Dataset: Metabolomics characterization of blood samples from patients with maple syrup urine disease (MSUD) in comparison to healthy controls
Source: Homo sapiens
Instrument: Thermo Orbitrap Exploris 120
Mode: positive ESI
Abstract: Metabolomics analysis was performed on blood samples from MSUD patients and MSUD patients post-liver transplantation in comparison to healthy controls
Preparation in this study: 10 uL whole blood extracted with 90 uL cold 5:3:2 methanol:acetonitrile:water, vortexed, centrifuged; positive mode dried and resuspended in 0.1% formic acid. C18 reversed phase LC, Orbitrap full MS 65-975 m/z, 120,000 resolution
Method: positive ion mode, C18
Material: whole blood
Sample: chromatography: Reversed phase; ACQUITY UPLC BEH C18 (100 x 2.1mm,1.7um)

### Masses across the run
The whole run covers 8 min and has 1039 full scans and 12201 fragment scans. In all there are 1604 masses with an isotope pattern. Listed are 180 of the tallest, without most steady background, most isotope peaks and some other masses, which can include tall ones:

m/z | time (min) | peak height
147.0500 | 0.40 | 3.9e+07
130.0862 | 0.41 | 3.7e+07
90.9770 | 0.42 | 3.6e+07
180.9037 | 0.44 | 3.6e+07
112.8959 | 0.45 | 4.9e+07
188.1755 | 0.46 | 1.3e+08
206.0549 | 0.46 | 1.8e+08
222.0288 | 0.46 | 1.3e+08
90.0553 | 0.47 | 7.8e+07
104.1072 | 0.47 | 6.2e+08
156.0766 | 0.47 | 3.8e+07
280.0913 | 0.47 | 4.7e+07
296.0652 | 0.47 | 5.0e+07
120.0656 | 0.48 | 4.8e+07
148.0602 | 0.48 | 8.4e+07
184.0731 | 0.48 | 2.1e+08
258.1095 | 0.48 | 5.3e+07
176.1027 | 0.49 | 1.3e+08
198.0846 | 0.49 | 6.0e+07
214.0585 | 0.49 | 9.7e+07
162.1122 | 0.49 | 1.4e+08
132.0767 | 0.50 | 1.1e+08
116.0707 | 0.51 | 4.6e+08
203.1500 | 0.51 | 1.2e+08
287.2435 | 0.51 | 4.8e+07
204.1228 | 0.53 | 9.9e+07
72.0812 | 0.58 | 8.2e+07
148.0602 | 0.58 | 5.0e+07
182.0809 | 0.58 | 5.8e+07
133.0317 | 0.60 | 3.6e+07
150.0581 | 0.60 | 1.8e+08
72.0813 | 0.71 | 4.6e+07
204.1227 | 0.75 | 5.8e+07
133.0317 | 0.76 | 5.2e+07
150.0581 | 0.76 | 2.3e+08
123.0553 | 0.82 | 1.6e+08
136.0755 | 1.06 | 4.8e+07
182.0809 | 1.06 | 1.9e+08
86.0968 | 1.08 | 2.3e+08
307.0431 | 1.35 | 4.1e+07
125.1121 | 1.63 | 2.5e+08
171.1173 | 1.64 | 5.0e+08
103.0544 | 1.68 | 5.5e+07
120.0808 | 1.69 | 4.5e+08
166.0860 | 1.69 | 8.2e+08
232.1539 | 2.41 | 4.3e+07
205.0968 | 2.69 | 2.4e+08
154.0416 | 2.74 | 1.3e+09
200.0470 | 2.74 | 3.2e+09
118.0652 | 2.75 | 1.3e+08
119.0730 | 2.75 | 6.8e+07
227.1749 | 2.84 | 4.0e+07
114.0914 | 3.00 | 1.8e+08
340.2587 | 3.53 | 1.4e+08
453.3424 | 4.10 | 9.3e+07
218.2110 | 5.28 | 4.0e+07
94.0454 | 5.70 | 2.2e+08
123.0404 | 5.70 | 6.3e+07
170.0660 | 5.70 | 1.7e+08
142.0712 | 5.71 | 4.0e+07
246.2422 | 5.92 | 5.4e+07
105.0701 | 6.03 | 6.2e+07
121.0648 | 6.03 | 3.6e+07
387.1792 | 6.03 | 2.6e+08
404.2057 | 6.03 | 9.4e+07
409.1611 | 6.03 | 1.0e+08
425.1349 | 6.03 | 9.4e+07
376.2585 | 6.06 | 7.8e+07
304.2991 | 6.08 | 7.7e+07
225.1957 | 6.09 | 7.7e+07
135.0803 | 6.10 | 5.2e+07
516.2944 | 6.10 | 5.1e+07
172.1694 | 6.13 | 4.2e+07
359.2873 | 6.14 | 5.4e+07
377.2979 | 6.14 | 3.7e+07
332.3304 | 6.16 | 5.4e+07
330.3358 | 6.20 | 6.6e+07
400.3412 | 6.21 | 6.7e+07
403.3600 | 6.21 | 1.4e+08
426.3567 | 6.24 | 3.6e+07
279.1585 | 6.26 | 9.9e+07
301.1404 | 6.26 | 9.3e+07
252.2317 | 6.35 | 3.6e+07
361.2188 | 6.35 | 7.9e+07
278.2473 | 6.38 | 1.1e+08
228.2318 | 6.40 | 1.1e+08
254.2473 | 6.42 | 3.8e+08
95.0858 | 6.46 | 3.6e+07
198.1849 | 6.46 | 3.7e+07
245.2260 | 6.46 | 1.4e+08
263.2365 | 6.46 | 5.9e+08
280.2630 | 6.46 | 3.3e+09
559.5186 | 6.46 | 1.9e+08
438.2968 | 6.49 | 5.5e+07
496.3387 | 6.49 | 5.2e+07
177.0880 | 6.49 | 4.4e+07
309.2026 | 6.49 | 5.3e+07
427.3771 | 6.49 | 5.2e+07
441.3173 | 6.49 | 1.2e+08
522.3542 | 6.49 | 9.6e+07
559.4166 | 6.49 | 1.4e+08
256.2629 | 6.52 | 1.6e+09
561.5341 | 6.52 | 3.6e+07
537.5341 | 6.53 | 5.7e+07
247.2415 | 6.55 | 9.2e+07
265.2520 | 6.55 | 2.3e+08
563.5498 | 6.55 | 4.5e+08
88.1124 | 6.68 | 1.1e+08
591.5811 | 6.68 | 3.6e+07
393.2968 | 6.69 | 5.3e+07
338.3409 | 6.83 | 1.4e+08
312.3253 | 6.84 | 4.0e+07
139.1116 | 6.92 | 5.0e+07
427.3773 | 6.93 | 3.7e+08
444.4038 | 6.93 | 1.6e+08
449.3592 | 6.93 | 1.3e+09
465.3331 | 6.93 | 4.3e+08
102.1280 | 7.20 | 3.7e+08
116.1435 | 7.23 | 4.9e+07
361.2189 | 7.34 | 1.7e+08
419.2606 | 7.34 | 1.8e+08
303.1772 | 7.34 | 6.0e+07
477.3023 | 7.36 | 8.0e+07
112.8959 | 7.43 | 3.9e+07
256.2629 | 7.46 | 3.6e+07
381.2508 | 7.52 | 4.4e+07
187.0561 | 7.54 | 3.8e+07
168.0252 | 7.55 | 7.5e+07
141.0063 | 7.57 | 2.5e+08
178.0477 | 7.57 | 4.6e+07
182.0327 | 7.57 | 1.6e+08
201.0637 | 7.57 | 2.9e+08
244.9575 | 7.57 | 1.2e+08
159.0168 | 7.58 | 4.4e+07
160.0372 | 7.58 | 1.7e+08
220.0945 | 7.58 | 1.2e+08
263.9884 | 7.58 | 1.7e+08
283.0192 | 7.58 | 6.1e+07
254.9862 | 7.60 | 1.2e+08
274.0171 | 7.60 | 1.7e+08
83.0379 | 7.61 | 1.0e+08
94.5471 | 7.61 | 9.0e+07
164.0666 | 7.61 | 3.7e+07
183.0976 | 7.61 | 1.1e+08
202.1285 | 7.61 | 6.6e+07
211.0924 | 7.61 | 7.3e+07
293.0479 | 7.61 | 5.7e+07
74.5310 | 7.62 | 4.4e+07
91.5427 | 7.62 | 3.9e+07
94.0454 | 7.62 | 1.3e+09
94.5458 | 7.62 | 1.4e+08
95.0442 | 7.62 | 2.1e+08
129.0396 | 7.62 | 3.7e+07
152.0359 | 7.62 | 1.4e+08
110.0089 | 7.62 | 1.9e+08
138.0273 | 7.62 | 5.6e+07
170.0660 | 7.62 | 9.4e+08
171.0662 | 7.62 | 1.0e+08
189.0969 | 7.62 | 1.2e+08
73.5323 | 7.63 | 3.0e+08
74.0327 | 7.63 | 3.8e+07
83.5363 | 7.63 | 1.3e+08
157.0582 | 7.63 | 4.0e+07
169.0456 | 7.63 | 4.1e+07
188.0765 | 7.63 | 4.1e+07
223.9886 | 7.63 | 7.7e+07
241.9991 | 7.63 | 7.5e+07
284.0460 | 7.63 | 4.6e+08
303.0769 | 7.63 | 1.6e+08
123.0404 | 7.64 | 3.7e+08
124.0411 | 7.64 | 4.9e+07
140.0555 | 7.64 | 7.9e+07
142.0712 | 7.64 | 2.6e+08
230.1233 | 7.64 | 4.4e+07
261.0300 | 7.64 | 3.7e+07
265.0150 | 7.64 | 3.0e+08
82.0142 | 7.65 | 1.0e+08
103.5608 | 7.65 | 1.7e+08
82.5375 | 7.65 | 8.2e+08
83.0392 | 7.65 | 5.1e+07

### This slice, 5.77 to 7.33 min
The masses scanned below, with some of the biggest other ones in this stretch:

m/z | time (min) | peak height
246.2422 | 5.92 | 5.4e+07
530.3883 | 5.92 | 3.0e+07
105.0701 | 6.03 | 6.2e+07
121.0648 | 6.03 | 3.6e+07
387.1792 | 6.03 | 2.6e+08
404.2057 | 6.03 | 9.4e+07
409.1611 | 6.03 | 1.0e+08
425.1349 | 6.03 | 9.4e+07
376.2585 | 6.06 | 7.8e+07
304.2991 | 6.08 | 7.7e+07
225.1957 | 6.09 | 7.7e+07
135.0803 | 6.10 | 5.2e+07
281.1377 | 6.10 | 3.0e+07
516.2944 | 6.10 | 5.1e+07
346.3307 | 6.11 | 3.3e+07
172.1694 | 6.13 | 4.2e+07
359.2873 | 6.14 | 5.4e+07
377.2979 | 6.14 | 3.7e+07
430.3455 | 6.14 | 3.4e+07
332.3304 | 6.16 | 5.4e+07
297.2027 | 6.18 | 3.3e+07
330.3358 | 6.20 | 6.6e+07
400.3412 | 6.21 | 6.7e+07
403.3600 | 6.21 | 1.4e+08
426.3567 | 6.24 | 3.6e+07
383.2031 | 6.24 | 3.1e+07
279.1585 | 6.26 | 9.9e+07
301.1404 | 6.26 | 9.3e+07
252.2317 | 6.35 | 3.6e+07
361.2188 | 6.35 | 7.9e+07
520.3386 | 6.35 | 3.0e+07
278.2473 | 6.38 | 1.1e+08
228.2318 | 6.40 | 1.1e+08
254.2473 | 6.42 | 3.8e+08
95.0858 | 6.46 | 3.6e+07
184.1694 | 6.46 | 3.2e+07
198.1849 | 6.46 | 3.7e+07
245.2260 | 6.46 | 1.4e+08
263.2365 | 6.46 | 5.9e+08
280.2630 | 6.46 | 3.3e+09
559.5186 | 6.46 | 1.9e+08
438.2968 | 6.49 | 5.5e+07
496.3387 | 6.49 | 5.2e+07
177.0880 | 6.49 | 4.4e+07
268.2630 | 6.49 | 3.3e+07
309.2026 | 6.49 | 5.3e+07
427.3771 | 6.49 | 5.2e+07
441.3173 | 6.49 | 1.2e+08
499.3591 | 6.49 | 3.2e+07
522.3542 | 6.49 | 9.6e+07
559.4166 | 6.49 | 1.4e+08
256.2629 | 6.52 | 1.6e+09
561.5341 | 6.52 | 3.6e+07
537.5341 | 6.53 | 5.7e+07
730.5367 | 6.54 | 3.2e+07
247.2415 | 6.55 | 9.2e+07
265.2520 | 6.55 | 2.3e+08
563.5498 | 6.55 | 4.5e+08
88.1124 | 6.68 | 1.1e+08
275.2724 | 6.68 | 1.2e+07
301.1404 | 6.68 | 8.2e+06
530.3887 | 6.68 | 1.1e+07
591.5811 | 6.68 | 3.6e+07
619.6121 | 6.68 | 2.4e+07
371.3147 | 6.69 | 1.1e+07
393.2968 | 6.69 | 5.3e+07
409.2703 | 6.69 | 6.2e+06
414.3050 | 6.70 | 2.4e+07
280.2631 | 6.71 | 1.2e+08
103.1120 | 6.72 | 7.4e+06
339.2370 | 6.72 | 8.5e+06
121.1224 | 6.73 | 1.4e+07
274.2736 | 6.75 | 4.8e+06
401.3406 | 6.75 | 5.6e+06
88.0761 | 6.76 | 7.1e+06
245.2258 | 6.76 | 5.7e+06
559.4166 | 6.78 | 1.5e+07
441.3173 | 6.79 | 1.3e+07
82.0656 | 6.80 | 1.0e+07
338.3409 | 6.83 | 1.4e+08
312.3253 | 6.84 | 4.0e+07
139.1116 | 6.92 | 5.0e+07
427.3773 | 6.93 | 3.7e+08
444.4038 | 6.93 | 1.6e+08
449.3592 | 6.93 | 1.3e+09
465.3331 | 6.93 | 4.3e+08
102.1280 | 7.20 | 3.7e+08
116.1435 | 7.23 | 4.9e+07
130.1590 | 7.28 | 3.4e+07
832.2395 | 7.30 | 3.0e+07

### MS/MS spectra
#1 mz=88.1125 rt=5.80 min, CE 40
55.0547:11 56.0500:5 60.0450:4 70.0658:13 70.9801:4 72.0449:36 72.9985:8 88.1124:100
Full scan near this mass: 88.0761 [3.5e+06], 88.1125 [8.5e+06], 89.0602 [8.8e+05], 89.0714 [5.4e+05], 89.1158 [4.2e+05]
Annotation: Unassigned.

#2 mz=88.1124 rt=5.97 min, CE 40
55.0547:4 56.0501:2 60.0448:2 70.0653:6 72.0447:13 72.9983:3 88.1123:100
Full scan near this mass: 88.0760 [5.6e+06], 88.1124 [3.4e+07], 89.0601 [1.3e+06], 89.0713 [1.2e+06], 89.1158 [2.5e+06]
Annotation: Not annotated.

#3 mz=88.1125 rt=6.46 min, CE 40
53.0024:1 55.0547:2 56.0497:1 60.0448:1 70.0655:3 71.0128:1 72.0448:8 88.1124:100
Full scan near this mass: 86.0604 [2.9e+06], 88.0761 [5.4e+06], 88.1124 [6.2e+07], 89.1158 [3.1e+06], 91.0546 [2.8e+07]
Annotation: Not annotated.

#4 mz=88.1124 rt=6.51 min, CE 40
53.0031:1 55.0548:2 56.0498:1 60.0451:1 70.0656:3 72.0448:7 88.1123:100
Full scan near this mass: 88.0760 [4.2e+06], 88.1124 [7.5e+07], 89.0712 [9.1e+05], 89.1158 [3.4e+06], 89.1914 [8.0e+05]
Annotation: Unknown.

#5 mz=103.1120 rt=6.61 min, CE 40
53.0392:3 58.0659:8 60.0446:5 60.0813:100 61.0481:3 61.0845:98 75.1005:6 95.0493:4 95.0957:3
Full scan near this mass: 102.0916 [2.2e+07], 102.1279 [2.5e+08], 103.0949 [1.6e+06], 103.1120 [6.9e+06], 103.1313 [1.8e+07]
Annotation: By mass alone: 60.0813 C3H10N+. The spectrum may be mixed.

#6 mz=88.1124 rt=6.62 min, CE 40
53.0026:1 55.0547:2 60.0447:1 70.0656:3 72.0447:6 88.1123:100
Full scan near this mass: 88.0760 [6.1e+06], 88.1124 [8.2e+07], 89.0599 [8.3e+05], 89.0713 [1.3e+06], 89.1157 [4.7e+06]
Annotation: Unknown.

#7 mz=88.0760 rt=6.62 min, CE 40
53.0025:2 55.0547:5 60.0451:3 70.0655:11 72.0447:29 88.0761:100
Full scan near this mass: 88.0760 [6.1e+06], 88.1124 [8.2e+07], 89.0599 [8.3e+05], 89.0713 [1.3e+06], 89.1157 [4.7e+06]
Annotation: Ion C4H10NO+, likely [M+H]+ of C4H9NO; structure open. Estimated probability 0.88. The spectrum may be mixed.
Possible structures for C4H9NO [M+H]+ (probability): Butyramide, CCCC(N)=O (0.18); Dimethylacetamide, CC(=O)N(C)C (0.15); Isobutyramide, CC(C)C(N)=O (0.06); 3-aminobut-3-en-1-ol, C=C(N)CCO (0.06); other (0.55)
Peak assignments: 60.0451 C2H6NO+ loss of C2H4; 70.0655 C4H8N+ loss of H2O; 72.0447 C3H6NO+ loss of CH4; 88.0761 C4H10NO+ precursor

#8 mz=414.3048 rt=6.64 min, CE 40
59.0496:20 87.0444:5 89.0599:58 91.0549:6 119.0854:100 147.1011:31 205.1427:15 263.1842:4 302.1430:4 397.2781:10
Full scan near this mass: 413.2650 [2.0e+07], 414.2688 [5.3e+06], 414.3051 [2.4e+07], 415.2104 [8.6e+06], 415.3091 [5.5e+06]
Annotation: Ion C19H44NO8+, likely [M+NH4]+ of C19H40O8; structure open. Estimated probability 0.77.
Peak assignments: 59.0496 C3H7O+; 87.0444 C4H7O2+; 89.0599 C4H9O2+; 91.0549 C7H7+; 119.0854 C9H11+; 147.1011 C7H15O3+; 205.1427 C10H21O4+

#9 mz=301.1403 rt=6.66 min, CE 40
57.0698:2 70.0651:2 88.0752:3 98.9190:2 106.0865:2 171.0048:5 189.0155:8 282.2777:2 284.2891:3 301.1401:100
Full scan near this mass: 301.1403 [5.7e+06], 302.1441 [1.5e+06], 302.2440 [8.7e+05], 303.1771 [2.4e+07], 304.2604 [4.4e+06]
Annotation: By mass alone: 106.0865 C4H12NO2+, 88.0752 C4H10NO+, 70.0651 C4H8N+, 57.0698 C4H9+. Possible markers: 70.0651 (proline immonium).

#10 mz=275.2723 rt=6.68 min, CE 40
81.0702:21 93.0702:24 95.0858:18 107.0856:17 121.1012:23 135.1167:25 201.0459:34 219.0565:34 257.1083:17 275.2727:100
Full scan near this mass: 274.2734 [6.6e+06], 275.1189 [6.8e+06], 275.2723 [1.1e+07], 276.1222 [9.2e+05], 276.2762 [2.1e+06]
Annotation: Ion formula C20H35+; adduct and structure open. A better scan would help confirm this. Estimated probability 0.96.
Peak assignments: 81.0702 C6H9+; 93.0702 C7H9+; 95.0858 C7H11+; 107.0856 C8H11+; 121.1012 C9H13+; 135.1167 C10H15+; 275.2727 C20H35+ precursor

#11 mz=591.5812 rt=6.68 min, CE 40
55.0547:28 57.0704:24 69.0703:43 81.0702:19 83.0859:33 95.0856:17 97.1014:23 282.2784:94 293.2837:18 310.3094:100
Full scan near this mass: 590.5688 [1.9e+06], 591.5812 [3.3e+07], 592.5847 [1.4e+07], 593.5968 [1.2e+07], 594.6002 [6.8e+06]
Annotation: Ion formula probably C38H75N2O2+. Estimated probability 0.67.
Peak assignments: 55.0547 C4H7+; 57.0704 C4H9+; 69.0703 C5H9+; 81.0702 C6H9+; 83.0859 C6H11+; 95.0856 C7H11+; 97.1014 C7H13+; 282.2784 C18H36NO+; 293.2837 C20H37O+

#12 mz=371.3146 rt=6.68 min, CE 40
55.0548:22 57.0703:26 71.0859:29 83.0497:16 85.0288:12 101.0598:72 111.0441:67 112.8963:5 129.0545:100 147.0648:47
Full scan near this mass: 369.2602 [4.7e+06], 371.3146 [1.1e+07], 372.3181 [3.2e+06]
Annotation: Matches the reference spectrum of Di(2-ethylhexyl) adipate. Formula C22H42O4, ion [M+H]+, structure CCCCC(CC)COC(=O)CCCCC(=O)OCC(CC)CCCC.
Peak assignments: 55.0548 C4H7+; 57.0703 C4H9+ from *CCCC; 71.0859 C5H11+; 83.0497 C5H7O+; 101.0598 C5H9O2+; 111.0441 C6H7O2+; 129.0545 C6H9O3+; 147.0648 C6H11O4+

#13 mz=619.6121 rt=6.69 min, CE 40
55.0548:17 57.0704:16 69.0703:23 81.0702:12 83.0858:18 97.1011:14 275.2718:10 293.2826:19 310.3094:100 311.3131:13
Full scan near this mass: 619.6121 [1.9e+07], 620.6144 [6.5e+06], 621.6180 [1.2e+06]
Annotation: Ion formula probably C40H79N2O2+.

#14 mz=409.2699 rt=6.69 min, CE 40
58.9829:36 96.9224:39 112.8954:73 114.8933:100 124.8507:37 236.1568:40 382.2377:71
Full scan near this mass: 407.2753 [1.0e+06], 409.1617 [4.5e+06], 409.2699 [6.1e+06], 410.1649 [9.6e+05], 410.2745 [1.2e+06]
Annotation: Comes out with scan 12, and the two masses fit one molecule, C22H42O4, as [M+H]+ there and [M+K]+ here. The ion is then C22H42KO4+.

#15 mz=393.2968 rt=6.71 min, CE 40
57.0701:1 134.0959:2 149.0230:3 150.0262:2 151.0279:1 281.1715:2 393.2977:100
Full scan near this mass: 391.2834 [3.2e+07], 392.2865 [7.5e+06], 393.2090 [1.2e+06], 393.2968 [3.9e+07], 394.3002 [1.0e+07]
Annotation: Appears at about the same time as scan 12, and together they fit one molecule, C22H42O4, as [M+H]+ there and [M+Na]+ here. That would make the ion C22H42NaO4+.

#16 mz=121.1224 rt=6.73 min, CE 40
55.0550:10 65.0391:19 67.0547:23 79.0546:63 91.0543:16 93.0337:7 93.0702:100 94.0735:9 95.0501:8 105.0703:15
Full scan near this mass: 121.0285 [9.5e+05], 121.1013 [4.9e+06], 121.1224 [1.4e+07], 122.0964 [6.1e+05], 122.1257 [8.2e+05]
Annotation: Unknown.

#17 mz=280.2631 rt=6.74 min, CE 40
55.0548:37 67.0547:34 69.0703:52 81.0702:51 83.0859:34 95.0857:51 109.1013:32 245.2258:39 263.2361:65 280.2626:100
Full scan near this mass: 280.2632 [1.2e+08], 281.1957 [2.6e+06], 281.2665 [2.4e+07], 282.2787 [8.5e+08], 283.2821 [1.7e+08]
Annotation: Ion formula C18H34NO+; adduct and structure open. Estimated probability 1.00. Likely class: Fatty Acyls.
Peak assignments: 55.0548 C4H7+; 67.0547 C5H7+; 69.0703 C5H9+; 81.0702 C6H9+; 83.0859 C6H11+; 95.0857 C7H11+; 109.1013 C8H13+; 245.2258 C18H29+ loss of H2O + NH3; 280.2626 C18H34NO+ precursor

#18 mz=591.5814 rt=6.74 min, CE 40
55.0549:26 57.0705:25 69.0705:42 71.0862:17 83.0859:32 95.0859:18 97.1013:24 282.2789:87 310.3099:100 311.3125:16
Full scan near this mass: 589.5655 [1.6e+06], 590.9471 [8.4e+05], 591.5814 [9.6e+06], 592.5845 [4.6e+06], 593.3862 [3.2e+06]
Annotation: Ion formula probably C38H75N2O2+. Estimated probability 0.67.
Peak assignments: 55.0549 C4H7+; 57.0705 C4H9+; 69.0705 C5H9+; 71.0862 C5H11+; 83.0859 C6H11+; 95.0859 C7H11+; 97.1013 C7H13+; 282.2789 C18H36NO+; 310.3099 C20H40NO+

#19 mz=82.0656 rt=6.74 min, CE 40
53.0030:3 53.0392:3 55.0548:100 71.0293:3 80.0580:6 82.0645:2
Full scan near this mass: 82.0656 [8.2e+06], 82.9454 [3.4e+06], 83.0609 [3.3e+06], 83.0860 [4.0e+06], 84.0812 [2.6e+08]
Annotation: Ion formula probably C5H8N+. Estimated probability 0.64.
Peak assignments: 55.0548 C4H7+ loss of HCN

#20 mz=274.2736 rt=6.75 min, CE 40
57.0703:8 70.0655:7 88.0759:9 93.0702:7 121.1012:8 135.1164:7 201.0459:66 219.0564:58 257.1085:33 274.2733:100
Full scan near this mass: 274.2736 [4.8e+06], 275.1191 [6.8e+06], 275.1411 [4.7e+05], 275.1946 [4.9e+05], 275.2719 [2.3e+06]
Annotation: Ion C16H36NO2+, likely [M+NH4]+ of C16H32O2; structure open. Much of the strong signal is not assigned to this ion.

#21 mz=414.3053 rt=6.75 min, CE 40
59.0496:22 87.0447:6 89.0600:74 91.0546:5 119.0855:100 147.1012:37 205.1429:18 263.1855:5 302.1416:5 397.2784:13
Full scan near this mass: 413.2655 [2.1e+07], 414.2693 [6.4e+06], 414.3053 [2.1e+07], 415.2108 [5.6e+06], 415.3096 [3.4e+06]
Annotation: Ion C19H44NO8+, likely [M+NH4]+ of C19H40O8; structure open. Estimated probability 0.77.
Peak assignments: 59.0496 C3H7O+; 87.0447 C4H7O2+; 89.0600 C4H9O2+; 91.0546 C7H7+; 119.0855 C9H11+; 147.1012 C7H15O3+; 205.1429 C10H21O4+; 397.2784 C19H41O8+ loss of NH3

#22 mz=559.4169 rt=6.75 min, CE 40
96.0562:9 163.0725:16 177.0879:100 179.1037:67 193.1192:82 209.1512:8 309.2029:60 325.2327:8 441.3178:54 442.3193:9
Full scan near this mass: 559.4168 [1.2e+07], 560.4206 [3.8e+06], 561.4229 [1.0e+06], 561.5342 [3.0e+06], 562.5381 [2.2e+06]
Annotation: Unassigned.

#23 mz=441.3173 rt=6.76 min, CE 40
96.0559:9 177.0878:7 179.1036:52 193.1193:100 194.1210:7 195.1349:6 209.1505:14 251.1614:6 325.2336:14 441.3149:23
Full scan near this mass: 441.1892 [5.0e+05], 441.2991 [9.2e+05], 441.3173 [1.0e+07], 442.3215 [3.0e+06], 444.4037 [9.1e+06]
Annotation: Tentative formulas, best first: C21H41N6O4+ 0.30. By mass alone: 96.0559 C4H6N3+.

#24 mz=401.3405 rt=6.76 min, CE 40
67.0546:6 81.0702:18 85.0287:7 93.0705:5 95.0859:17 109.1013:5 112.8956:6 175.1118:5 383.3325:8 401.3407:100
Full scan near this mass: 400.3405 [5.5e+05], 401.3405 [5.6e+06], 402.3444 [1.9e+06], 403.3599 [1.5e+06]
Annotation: Tentatively 7-Oxocholesterol, CC(C)CCCC(C)C1CCC2C3C(=O)C=C4CC(O)CCC4(C)C3CCC12C or a related isomer (C27H44O2, [M+H]+). Estimated probability 0.60.
Peak assignments: 67.0546 C5H7+; 81.0702 C6H9+; 85.0287 C4H5O2+; 93.0705 C7H9+; 95.0859 C7H11+; 109.1013 C8H13+; 175.1118 C12H15O+; 401.3407 C27H45O2+ precursor

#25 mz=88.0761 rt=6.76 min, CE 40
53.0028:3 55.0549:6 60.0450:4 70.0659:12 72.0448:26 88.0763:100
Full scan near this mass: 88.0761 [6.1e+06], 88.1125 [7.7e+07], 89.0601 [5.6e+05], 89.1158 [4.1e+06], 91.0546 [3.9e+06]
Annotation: Ion C4H10NO+, likely [M+H]+ of C4H9NO; structure open. Estimated probability 0.88. The spectrum may be mixed.
Possible structures for C4H9NO [M+H]+ (probability): Butyramide, CCCC(N)=O (0.18); Dimethylacetamide, CC(=O)N(C)C (0.15); Isobutyramide, CC(C)C(N)=O (0.06); 3-aminobut-3-en-1-ol, C=C(N)CCO (0.06); other (0.55)
Peak assignments: 60.0450 C2H6NO+ loss of C2H4; 70.0659 C4H8N+ loss of H2O; 72.0448 C3H6NO+ loss of CH4; 88.0763 C4H10NO+ precursor

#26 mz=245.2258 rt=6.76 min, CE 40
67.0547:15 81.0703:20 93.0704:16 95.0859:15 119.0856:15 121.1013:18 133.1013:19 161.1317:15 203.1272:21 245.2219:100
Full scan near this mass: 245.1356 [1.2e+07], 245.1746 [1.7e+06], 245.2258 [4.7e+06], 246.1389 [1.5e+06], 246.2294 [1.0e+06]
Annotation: Ion formula C18H29+; adduct and structure open. Estimated probability 1.00. The spectrum may be mixed.
Possible structures for C18H30O [M+H-H2O]+ (probability): octadeca-7,9,12,15-tetraen-6-ol, CCC=CCC=CCC=CC=CC(O)CCCCC (0.44); octadeca-3,6,10,12-tetraen-9-ol, CCC=CCC=CCC(O)C=CC=CCCCCC (0.06); octadeca-4,6,9,12-tetraen-3-ol, CCCCCC=CCC=CCC=CC=CC(O)CC (0.04); other (0.46)
Peak assignments: 67.0547 C5H7+; 81.0703 C6H9+; 93.0704 C7H9+; 95.0859 C7H11+; 119.0856 C9H11+; 121.1013 C9H13+; 133.1013 C10H13+; 161.1317 C12H17+ loss of C6H12

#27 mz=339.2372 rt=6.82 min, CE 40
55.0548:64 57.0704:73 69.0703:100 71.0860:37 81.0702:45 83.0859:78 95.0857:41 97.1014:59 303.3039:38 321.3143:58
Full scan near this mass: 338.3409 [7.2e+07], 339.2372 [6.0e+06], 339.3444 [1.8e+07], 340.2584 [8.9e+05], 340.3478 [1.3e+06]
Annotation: Ion C16H35O7+, likely [M+H]+ of C16H34O7; structure open. Estimated probability 0.92. Likely class: Organooxygen compounds. A better scan would help confirm this. The spectrum may be mixed.
Possible structures for C16H34O7 [M+H]+ (probability): CC(O)COC(C)COC(C)COC(C)COCCOCCO (0.08); CC(CO)OCC(C)OCC(C)OCC(C)OCCOCCO (in silico) (0.03); other (0.89)
Peak assignments: 55.0548 C4H7+; 57.0704 C4H9+; 69.0703 C5H9+; 71.0860 C5H11+; 81.0702 C6H9+; 83.0859 C6H11+; 95.0857 C7H11+; 97.1014 C7H13+

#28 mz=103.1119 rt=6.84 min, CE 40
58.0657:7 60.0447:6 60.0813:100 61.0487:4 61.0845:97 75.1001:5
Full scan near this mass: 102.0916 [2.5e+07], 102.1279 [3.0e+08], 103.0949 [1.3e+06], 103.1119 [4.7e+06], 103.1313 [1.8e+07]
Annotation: By mass alone: 60.0813 C3H10N+, 58.0657 C3H8N+. The spectrum may be mixed.

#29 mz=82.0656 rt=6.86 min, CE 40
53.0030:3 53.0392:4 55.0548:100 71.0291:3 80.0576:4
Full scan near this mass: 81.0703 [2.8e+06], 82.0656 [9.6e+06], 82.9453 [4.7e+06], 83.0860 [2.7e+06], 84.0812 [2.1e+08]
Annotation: Ion formula probably C5H8N+. Estimated probability 0.64.
Peak assignments: 53.0392 C4H5+ loss of CH3N; 55.0548 C4H7+ loss of HCN

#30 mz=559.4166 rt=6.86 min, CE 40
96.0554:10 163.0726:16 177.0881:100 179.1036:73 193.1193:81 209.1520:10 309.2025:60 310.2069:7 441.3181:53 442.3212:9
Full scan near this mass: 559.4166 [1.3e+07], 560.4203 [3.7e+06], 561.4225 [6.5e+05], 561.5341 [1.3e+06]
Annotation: Tentative formulas, best first: C27H55N6O6+ 0.08. By mass alone: 96.0554 C4H6N3+.

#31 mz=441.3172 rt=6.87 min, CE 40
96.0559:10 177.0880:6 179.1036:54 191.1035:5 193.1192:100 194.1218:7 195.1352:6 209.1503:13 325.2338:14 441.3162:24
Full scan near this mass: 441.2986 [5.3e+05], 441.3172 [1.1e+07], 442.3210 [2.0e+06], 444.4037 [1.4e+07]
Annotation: Tentative formulas, best first: C21H41N6O4+ 0.36. By mass alone: 96.0559 C4H6N3+.

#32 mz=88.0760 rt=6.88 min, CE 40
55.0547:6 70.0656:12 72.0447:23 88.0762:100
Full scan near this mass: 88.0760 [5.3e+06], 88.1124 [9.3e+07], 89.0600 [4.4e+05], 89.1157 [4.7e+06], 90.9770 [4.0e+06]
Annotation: Ion C4H10NO+, likely [M+H]+ of C4H9NO; structure open. Estimated probability 0.75. The spectrum may be mixed.
Possible structures for C4H9NO [M+H]+ (probability): Dimethylacetamide, CC(=O)N(C)C (0.34); Butyramide, CCCC(N)=O (0.14); Isobutyramide, CC(C)C(N)=O (0.11); 3-aminobut-3-en-1-ol, C=C(N)CCO (0.04); 3-iminobutan-1-ol, CC(=N)CCO (0.04); other (0.33)
Peak assignments: 70.0656 C4H8N+ loss of H2O; 72.0447 C3H6NO+ loss of CH4; 88.0762 C4H10NO+ precursor

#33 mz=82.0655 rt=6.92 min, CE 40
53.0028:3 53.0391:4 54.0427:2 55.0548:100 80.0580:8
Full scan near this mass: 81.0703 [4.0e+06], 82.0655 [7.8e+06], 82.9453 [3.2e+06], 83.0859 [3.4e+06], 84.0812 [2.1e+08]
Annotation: Ion formula probably C5H8N+. Estimated probability 0.64.
Peak assignments: 55.0548 C4H7+ loss of HCN

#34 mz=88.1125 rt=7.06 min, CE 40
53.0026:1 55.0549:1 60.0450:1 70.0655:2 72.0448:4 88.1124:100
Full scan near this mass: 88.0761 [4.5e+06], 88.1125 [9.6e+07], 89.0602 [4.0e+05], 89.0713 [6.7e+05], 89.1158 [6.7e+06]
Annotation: No annotation.

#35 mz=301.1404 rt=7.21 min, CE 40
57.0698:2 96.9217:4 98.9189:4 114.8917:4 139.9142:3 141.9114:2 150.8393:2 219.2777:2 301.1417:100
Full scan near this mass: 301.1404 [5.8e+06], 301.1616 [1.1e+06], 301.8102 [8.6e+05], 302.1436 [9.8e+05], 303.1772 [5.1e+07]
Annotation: Ion formula C16H22NaO4+; adduct and structure open. This ion alone may not settle the call.

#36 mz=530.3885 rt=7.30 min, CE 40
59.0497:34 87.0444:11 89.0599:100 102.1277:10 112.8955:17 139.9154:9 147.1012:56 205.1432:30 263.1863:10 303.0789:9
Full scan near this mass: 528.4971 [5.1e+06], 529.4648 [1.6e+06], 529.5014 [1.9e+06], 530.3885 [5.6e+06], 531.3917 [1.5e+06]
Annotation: Ion C25H56NO10+, likely [M+NH4]+ of C25H52O10; structure open. Estimated probability 0.95.
Possible structures for C25H52O10 [M+NH4]+ (probability): CC(CO)OCC(C)OCC(C)OCC(C)OCC(C)OCC(C)OCC(C)OCCOCCO (in silico) (0.08); COCC(O)COC(C)COC(C)COC(C)COC(C)COC(C)COC(C)COC(C)CO (0.03); other (0.89)
Peak assignments: 59.0497 C3H7O+; 87.0444 C4H7O2+; 89.0599 C4H9O2+; 147.1012 C7H15O3+; 205.1432 C10H21O4+; 263.1863 C13H27O5+

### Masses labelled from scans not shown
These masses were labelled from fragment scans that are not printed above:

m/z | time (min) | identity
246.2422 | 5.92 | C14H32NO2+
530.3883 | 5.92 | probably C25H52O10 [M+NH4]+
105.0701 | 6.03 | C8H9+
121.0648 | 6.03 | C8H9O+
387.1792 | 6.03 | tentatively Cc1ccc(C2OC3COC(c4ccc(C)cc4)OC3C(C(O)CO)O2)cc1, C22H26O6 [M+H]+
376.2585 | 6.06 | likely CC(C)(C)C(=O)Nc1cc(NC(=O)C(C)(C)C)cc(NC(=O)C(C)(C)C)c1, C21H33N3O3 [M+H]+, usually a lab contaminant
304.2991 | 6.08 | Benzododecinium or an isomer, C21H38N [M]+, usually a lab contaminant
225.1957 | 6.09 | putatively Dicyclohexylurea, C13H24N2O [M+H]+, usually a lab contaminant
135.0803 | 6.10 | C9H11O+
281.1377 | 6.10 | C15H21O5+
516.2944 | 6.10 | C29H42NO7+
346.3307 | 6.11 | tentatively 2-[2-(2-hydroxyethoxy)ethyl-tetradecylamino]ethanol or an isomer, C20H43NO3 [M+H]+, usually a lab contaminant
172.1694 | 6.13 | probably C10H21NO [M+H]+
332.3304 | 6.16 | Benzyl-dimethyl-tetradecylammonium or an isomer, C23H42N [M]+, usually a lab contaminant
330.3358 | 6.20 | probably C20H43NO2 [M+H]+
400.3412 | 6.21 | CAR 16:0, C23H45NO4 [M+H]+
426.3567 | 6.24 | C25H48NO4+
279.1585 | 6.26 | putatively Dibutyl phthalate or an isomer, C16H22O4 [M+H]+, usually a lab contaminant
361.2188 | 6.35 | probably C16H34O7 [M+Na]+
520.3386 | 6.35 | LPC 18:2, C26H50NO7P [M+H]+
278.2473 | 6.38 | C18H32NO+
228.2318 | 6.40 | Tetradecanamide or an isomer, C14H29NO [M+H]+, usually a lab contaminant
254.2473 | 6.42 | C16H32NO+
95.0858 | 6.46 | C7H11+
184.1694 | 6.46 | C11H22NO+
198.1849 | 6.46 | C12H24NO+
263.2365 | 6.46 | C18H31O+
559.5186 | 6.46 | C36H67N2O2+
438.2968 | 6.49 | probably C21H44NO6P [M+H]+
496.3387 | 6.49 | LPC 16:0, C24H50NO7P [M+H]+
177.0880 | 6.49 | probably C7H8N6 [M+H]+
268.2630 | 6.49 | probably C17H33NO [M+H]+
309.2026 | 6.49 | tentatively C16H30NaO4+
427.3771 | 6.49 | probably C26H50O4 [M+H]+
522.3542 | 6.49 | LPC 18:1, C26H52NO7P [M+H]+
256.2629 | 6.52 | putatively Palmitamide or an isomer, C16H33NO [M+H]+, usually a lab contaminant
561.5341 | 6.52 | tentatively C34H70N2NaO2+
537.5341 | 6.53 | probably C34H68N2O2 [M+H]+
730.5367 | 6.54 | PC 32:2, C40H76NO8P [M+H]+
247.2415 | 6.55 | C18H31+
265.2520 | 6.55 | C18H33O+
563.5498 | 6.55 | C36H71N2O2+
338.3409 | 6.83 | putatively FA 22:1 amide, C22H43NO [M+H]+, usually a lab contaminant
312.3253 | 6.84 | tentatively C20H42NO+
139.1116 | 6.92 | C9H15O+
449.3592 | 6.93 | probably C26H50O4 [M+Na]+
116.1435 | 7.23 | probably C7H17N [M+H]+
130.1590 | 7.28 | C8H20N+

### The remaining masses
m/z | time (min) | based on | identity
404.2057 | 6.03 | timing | probably [M+NH4]+ of the molecule that gives 387.1792 (C22H26O6)
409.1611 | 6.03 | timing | probably [M+Na]+ of the molecule that gives 387.1792 (C22H26O6)
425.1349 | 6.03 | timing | probably [M+K]+ of the molecule that gives 387.1792 (C22H26O6)
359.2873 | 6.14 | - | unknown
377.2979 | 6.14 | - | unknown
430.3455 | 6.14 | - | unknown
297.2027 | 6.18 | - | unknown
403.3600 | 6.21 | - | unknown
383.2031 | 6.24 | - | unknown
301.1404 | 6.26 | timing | probably [M+Na]+ of the molecule that gives 279.1585 (putatively Dibutyl phthalate or an isomer), usually a lab contaminant
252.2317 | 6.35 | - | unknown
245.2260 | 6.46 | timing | probably [M+H-H2O]+ of the molecule that gives 263.2365 (C18H30O)
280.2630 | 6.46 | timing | probably [M+NH4]+ of the molecule that gives 263.2365 (C18H30O)
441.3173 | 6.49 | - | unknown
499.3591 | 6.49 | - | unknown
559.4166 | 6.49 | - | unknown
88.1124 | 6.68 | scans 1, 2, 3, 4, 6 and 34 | unknown
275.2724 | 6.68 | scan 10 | probably C20H35+
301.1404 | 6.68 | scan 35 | probably C16H22NaO4+
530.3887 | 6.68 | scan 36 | probably C25H52O10 [M+NH4]+
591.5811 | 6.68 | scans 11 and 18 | tentatively C38H75N2O2+
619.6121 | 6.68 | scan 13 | tentatively C40H79N2O2+
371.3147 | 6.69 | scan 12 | putatively Di(2-ethylhexyl) adipate, C22H42O4 [M+H]+, usually a lab contaminant
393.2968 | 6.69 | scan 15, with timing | probably [M+Na]+ of the molecule that gives 371.3147 (putatively Di(2-ethylhexyl) adipate), usually a lab contaminant
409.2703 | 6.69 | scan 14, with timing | probably [M+K]+ of the molecule that gives 371.3147 (putatively Di(2-ethylhexyl) adipate), usually a lab contaminant
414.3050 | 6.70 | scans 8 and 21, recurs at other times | probably C19H40O8 [M+NH4]+ (perhaps background, or a peak's tail)
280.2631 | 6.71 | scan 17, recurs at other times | C18H34NO+ (perhaps background, or a peak's tail)
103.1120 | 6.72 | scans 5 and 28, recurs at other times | unknown (perhaps background, or a peak's tail)
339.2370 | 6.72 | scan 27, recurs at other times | probably C16H34O7 [M+H]+ (the spectrum may be mixed) (perhaps background, or a peak's tail)
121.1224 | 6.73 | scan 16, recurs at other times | unknown (perhaps background, or a peak's tail)
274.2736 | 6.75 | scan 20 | probably C16H32O2 [M+NH4]+ (the spectrum may be mixed)
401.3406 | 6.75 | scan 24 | tentatively 7-Oxocholesterol or an isomer, C27H44O2 [M+H]+
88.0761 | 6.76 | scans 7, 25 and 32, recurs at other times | probably C4H9NO [M+H]+ (the spectrum may be mixed) (perhaps background, or a peak's tail)
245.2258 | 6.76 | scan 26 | C18H29+ (the spectrum may be mixed)
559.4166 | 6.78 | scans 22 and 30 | unknown
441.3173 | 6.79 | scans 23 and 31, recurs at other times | unknown (perhaps background, or a peak's tail)
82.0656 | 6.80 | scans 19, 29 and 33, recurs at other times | tentatively C5H8N+ (perhaps background, or a peak's tail)
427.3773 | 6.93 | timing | probably [M+H]+ of the molecule that gives 449.3592 (C26H50O4)
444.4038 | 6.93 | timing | probably [M+NH4]+ of the molecule that gives 449.3592 (C26H50O4)
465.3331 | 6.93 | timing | probably [M+K]+ of the molecule that gives 449.3592 (C26H50O4)
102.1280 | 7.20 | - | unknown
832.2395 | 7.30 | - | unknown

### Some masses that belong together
- At 6.03 min, 4 masses probably come from one molecule, tentatively Cc1ccc(C2OC3COC(c4ccc(C)cc4)OC3C(C(O)CO)O2)cc1 (C22H26O6): 387.1792 [M+H]+, 409.1611 [M+Na]+, 404.2057 [M+NH4]+ and 425.1349 [M+K]+.
- At 6.26 min, 2 masses probably come from one molecule, putatively Dibutyl phthalate or an isomer (C16H22O4), usually a lab contaminant: 279.1585 [M+H]+ and 301.1404 [M+Na]+.
- At 6.46 min, 3 masses probably come from one molecule, C18H30O: 263.2365 [M+H]+, 280.2630 [M+NH4]+ and 245.2260 [M+H-H2O]+.
- At 6.69 min, 3 masses probably come from one molecule, putatively Di(2-ethylhexyl) adipate (C22H42O4), usually a lab contaminant: 371.3147 [M+H]+, 393.2968 [M+Na]+ and 409.2703 [M+K]+.
- At 6.93 min, 4 masses probably come from one molecule, C26H50O4: 449.3592 [M+Na]+, 427.3773 [M+H]+, 444.4038 [M+NH4]+ and 465.3331 [M+K]+.